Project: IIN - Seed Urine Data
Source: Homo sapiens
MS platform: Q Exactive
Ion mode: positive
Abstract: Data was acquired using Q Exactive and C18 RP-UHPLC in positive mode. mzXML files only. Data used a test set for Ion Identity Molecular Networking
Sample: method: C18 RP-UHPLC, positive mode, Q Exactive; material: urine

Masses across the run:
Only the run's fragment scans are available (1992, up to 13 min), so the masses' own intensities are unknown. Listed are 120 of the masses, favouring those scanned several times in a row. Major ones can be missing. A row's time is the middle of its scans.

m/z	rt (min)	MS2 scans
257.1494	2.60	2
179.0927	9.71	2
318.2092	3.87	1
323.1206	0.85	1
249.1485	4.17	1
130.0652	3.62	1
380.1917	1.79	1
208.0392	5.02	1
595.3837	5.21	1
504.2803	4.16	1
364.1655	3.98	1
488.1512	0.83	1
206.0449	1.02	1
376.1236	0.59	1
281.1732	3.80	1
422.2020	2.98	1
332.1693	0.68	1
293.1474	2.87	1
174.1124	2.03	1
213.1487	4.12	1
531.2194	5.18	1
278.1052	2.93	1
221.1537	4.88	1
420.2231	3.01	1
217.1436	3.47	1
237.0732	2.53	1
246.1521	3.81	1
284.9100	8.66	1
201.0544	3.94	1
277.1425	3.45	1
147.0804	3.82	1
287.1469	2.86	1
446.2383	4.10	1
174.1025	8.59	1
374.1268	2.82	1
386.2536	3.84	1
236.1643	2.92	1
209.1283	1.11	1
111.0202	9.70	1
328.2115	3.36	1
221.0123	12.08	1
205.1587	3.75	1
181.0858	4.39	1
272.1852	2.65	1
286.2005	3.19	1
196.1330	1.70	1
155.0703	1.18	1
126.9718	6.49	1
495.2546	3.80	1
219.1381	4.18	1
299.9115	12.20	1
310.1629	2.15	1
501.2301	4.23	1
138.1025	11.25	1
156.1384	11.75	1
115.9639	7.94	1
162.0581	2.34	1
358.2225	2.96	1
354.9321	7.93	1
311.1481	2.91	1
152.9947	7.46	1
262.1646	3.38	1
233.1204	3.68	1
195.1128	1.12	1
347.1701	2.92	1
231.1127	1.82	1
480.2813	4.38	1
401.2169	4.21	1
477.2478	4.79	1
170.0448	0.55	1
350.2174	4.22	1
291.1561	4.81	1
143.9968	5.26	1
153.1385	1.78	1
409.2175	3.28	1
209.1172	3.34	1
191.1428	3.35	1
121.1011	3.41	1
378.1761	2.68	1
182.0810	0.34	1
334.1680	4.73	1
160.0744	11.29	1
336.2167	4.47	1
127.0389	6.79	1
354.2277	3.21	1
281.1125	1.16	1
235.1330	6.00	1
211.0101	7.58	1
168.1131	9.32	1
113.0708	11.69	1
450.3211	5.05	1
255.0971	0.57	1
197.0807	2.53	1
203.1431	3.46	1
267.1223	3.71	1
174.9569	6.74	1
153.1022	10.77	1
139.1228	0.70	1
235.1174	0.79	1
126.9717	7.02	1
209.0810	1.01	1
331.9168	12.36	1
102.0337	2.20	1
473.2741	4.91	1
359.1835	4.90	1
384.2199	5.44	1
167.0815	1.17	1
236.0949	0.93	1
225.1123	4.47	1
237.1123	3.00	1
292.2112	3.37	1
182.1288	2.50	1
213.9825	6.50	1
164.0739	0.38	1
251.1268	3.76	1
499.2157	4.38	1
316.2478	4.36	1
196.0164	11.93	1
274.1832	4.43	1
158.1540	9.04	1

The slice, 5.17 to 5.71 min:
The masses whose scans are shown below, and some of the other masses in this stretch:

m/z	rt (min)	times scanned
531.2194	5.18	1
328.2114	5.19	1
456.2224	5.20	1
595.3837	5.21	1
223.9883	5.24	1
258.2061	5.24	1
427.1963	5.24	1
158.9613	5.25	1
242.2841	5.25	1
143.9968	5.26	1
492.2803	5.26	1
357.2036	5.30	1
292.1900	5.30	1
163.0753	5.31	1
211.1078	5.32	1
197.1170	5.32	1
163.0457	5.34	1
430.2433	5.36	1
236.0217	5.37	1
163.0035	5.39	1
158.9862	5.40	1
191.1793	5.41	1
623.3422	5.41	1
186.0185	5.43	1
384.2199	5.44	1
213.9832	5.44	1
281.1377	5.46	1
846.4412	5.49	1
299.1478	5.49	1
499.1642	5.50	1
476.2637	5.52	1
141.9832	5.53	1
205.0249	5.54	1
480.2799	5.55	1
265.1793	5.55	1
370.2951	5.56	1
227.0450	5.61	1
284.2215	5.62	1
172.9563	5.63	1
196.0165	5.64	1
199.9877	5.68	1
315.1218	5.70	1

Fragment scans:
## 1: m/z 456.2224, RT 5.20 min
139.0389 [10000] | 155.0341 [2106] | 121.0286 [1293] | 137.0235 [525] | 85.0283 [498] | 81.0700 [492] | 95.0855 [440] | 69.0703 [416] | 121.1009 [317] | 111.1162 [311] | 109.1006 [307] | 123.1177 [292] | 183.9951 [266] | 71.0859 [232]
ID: Likely formula C22H30O9 ([M+NH4]+, ion C22H34NO9+).
Assigned peaks:
69.0703 C5H9+
81.0700 C6H9+
85.0283 C4H5O2+
95.0855 C7H11+
121.0286 C7H5O2+
137.0235 C7H5O3+
139.0389 C7H7O3+
155.0341 C7H7O4+

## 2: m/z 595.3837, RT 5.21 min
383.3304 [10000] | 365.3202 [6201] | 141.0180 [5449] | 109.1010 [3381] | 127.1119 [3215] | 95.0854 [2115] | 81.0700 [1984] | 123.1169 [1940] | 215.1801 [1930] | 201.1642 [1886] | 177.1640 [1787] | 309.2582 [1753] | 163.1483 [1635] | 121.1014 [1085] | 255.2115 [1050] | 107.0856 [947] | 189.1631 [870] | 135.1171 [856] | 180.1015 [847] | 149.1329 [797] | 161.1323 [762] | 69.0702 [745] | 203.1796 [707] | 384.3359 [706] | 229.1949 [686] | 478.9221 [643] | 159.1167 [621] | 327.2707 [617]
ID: Ion formula C33H55O9+; adduct and structure open. Class: Steroids and steroid derivatives.
Assigned peaks:
69.0702 C5H9+
81.0700 C6H9+
95.0854 C7H11+
107.0856 C8H11+
109.1010 C8H13+
121.1014 C9H13+
123.1169 C9H15+
127.1119 C8H15O+
135.1171 C10H15+
141.0180 C6H5O4+
149.1329 C11H17+
159.1167 C12H15+
161.1323 C12H17+
163.1483 C12H19+
177.1640 C13H21+
189.1631 C14H21+
201.1642 C15H21+
203.1796 C15H23+
215.1801 C16H23+
229.1949 C17H25+
255.2115 C19H27+
309.2582 C23H33+
365.3202 C27H41+
383.3304 C27H43O+

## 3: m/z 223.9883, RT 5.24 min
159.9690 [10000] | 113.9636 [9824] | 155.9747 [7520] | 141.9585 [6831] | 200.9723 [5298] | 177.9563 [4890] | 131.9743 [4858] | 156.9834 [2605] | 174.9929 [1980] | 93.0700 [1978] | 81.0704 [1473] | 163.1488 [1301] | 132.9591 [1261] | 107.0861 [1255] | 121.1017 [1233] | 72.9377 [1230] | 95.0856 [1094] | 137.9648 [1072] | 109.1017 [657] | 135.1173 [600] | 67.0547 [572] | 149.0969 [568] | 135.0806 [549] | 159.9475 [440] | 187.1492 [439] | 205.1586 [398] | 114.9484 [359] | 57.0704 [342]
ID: Reads as inorganic or metal-containing ion.

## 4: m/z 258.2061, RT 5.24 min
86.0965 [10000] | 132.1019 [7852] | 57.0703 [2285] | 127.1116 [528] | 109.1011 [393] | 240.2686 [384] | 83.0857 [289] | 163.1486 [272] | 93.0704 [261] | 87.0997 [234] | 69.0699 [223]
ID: [M+H]+, C14H27NO3, CCCCCCCC(=O)NC(CC(C)C)C(=O)O, Leu-C8:0 [level 2] Regioisomers cannot be ruled out by MS2.
Assigned peaks:
57.0703 C4H9+
69.0699 C5H9+
86.0965 C5H12N+
109.1011 C8H13+
127.1116 C8H15O+
132.1019 C6H14NO2+

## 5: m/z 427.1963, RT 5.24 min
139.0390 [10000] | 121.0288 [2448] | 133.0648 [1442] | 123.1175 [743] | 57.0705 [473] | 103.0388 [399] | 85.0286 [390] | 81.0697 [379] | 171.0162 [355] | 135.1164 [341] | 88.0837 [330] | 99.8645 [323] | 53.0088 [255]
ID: Tentative composition C21H31O9+.
Assigned peaks:
57.0705 C4H9+
121.0288 C7H5O2+
123.1175 C9H15+
133.0648 C9H9O+
139.0390 C7H7O3+
Chance of each structure for C21H30O9 [M+H]+:
10% CCCCCCCCOC(=O)c1ccc(OC2OC(C(=O)O)C(O)C(O)C2O)cc1 (in silico)
90% none of these

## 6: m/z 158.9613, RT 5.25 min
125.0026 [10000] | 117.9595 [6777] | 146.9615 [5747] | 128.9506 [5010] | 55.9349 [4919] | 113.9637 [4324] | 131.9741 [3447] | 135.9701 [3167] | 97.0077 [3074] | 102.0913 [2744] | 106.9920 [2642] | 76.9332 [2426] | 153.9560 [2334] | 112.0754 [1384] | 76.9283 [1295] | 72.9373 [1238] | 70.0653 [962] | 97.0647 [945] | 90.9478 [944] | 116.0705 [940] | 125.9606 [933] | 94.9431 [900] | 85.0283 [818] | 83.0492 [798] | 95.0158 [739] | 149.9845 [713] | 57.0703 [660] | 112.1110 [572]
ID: Reads as inorganic or metal-containing ion.

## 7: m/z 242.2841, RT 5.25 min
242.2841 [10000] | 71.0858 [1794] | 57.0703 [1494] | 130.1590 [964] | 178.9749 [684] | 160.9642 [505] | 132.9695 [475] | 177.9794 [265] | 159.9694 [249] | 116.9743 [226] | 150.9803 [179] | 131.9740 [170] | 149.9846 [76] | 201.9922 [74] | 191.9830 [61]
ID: Ion formula C16H36N+; adduct and structure open. Class: Organonitrogen compounds.
Assigned peaks:
57.0703 C4H9+
71.0858 C5H11+
130.1590 C8H20N+
242.2841 C16H36N+ (precursor)

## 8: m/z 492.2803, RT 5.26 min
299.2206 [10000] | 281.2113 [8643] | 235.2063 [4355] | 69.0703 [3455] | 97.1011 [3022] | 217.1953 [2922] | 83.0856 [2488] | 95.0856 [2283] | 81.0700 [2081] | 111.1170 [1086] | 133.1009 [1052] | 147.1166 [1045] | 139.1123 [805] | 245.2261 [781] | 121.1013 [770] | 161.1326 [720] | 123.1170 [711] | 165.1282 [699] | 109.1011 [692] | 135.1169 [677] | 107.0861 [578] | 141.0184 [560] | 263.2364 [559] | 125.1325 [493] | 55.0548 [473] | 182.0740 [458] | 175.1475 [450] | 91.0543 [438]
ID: Likely formula C23H38O10 ([M+NH4]+, ion C23H42NO10+).
Assigned peaks:
55.0548 C4H7+
69.0703 C5H9+
81.0700 C6H9+
83.0856 C6H11+
91.0543 C7H7+
95.0856 C7H11+
97.1011 C7H13+
107.0861 C8H11+
109.1011 C8H13+
111.1170 C8H15+
121.1013 C9H13+
123.1170 C9H15+
125.1325 C9H17+
133.1009 C10H13+
135.1169 C10H15+
139.1123 C9H15O+
141.0184 C6H5O4+
147.1166 C11H15+
161.1326 C12H17+
165.1282 C11H17O+
175.1475 C13H19+
217.1953 C16H25+
235.2063 C16H27O+
245.2261 C18H29+
263.2364 C18H31O+
281.2113 C17H29O3+
299.2206 C17H31O4+

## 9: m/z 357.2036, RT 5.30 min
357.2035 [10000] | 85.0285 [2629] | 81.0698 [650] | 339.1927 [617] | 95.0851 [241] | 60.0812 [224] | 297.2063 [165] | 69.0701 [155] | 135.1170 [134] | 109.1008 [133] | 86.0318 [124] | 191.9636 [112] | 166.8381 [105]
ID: Losses from the precursor: H2O to 339.1927. Small ions: 135.1170 C10H15+, 109.1008 C8H13+, 95.0851 C7H11+, 85.0285 C4H5O2+, 81.0698 C6H9+, 69.0701 C5H9+, 60.0812 C3H10N+. Commonly read as 85.0285 (the acylcarnitine marker), though other structures fit. Formula candidates: C20H30NaO4+, score 0.19.

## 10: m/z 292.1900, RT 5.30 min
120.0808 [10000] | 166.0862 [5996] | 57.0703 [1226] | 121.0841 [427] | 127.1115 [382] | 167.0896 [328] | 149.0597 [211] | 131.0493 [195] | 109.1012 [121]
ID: [M+H]+ of Phe-C8:0 (C17H25NO3); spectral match. CCCCCCCC(=O)NC(Cc1ccccc1)C(=O)O.
Assigned peaks:
57.0703 C4H9+
109.1012 C8H13+
120.0808 C8H10N+ phenylalanine immonium
127.1115 C8H15O+
131.0493 C9H7O+
149.0597 C9H9O2+
166.0862 C9H12NO2+

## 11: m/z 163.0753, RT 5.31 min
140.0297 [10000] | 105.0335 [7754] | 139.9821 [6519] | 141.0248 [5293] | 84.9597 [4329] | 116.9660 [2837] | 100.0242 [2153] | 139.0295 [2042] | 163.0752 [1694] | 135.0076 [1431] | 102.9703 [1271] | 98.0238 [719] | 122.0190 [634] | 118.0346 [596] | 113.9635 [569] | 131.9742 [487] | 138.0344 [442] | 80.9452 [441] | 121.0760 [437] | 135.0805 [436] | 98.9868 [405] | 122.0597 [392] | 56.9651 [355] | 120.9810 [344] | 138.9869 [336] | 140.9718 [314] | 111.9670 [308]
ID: Ion formula C10H11O2+; adduct and structure open. Much of the strong signal is not assigned to this ion.

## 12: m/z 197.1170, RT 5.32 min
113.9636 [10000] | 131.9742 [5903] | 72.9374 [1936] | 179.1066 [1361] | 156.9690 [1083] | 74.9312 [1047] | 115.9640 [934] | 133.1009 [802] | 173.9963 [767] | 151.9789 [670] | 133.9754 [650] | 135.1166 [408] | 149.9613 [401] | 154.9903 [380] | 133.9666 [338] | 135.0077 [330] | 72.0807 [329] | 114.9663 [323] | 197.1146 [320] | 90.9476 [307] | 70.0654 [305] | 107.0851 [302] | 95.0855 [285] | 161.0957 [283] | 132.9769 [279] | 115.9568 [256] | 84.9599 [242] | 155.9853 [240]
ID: Tentative composition C11H17O3+. Much of the strong signal is not assigned to this ion.

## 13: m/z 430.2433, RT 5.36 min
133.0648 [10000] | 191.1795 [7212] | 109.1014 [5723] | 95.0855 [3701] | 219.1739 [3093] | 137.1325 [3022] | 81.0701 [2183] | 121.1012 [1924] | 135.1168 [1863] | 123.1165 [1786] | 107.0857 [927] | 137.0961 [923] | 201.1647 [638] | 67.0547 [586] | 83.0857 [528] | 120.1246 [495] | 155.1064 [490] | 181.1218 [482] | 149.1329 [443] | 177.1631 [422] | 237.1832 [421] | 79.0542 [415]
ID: Likely formula C21H32O8 ([M+NH4]+, ion C21H36NO8+).
Assigned peaks:
67.0547 C5H7+
79.0542 C6H7+
81.0701 C6H9+
83.0857 C6H11+
95.0855 C7H11+
107.0857 C8H11+
109.1014 C8H13+
121.1012 C9H13+
123.1165 C9H15+
133.0648 C9H9O+
135.1168 C10H15+
137.0961 C9H13O+
137.1325 C10H17+
149.1329 C11H17+
155.1064 C9H15O2+
177.1631 C13H21+
181.1218 C11H17O2+
191.1795 C14H23+
201.1647 C15H21+
219.1739 C15H23O+
Chance of each structure for C21H32O8 [M+NH4]+:
16% CC(C)=CCCC(C)=CCCC(C)=CC(=O)OC1OC(C(=O)O)C(O)C(O)C1O (in silico)
84% none of these

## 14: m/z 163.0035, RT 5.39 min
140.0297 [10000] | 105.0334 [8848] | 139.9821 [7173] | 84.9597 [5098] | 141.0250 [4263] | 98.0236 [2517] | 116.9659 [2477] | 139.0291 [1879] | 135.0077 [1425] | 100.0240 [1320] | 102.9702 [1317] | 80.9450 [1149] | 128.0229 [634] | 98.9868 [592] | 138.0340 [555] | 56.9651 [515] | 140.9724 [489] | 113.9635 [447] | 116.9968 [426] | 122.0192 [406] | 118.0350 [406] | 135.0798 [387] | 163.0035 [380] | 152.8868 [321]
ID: Losses from the precursor: CO to 135.0077. Small ions: 98.0236 C4H4NO2+.

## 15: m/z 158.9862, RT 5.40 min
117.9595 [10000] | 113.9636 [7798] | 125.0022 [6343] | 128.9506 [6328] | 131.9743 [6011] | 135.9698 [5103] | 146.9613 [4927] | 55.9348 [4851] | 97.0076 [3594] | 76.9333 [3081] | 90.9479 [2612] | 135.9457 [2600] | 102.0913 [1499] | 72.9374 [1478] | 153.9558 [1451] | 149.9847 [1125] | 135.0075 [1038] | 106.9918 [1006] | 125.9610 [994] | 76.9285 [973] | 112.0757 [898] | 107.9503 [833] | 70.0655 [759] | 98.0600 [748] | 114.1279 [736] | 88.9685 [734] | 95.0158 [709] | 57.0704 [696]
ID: Reads as inorganic or metal-containing ion.

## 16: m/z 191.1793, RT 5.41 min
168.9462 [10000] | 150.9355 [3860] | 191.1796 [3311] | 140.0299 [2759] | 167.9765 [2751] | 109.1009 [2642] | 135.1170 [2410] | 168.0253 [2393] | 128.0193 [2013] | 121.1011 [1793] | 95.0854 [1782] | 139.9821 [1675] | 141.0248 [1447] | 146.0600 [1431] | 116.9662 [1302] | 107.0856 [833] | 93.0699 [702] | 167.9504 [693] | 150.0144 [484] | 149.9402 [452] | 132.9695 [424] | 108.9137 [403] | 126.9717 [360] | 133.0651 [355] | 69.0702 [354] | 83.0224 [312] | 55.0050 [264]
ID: Tentative composition C14H23+. Much of the strong signal is not assigned to this ion.

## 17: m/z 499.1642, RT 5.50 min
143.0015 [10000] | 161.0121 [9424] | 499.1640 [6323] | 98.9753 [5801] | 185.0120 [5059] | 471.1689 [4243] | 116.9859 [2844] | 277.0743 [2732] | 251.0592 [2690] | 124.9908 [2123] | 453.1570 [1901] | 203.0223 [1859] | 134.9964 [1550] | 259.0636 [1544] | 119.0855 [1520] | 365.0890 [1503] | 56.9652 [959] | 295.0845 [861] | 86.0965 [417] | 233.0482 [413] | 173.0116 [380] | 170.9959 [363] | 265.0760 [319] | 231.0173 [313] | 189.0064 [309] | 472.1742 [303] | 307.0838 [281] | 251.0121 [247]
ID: Losses from the precursor: CO to 471.1689. Small ions: 119.0855 C9H11+.

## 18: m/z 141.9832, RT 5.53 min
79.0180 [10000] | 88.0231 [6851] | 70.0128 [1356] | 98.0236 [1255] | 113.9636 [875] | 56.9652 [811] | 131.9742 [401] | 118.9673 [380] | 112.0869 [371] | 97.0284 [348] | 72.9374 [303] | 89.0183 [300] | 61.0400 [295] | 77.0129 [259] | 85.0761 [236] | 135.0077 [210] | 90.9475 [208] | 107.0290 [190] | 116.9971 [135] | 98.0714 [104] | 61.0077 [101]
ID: Small ions: 79.0180 C5H3O+.

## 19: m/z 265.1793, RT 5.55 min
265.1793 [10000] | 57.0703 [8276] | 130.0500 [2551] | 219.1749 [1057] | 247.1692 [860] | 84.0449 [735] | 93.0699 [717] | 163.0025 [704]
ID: Tentative composition C16H25O3+. A better scan would help confirm this.
Assigned peaks:
57.0703 C4H9+
93.0699 C7H9+
219.1749 C15H23O+
247.1692 C16H23O2+
265.1793 C16H25O3+ (precursor)

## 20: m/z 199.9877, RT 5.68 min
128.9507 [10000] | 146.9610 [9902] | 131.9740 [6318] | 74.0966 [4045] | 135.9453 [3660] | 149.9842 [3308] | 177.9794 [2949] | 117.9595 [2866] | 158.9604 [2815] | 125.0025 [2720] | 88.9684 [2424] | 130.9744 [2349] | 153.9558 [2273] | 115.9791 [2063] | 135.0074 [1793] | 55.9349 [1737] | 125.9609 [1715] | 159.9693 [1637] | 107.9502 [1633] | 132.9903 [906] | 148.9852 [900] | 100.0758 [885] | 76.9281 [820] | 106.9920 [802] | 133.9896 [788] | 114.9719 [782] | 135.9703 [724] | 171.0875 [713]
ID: Reads as inorganic or metal-containing ion.

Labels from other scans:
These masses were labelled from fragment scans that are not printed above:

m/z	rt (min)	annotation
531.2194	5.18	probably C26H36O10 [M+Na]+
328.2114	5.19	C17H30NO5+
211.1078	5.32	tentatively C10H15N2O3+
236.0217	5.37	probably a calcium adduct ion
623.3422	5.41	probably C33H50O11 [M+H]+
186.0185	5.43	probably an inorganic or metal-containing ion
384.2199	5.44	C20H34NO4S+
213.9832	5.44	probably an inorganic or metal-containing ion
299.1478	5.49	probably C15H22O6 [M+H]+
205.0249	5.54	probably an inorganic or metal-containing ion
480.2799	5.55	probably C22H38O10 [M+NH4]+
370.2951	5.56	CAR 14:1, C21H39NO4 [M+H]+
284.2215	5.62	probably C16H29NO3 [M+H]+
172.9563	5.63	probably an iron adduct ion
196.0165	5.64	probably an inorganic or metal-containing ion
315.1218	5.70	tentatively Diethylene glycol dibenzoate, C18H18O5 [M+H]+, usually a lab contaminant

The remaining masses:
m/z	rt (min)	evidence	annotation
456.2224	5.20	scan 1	probably C22H30O9 [M+NH4]+
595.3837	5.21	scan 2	C33H55O9+
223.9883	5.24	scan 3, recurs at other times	probably an inorganic or metal-containing ion (perhaps background, or a peak's tail)
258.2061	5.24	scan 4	putatively Leu-C8:0 or an isomer, C14H27NO3 [M+H]+
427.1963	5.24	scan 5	tentatively C21H31O9+
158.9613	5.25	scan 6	probably an inorganic or metal-containing ion
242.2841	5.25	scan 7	C16H36N+
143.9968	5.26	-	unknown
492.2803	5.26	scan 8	probably C23H38O10 [M+NH4]+
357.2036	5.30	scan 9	unknown
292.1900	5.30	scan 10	putatively Phe-C8:0, C17H25NO3 [M+H]+
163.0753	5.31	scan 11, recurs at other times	probably C10H11O2+ (the spectrum may be mixed) (perhaps background, or a peak's tail)
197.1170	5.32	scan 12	tentatively C11H17O3+ (the spectrum may be mixed)
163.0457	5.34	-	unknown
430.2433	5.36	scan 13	probably C21H32O8 [M+NH4]+
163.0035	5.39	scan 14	unknown
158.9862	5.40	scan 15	probably an inorganic or metal-containing ion
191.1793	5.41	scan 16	tentatively C14H23+ (the spectrum may be mixed)
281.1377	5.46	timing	probably [M+H-H2O]+ of the molecule that gives 299.1478 (C15H22O6)
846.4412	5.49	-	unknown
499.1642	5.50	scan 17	unknown
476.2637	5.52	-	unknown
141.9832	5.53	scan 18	unknown
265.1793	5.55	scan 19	tentatively C16H25O3+
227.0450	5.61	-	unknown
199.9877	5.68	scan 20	probably an inorganic or metal-containing ion

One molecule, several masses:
- At 5.49 min, 2 masses probably come from one molecule, C15H22O6: 299.1478 [M+H]+ and 281.1377 [M+H-H2O]+.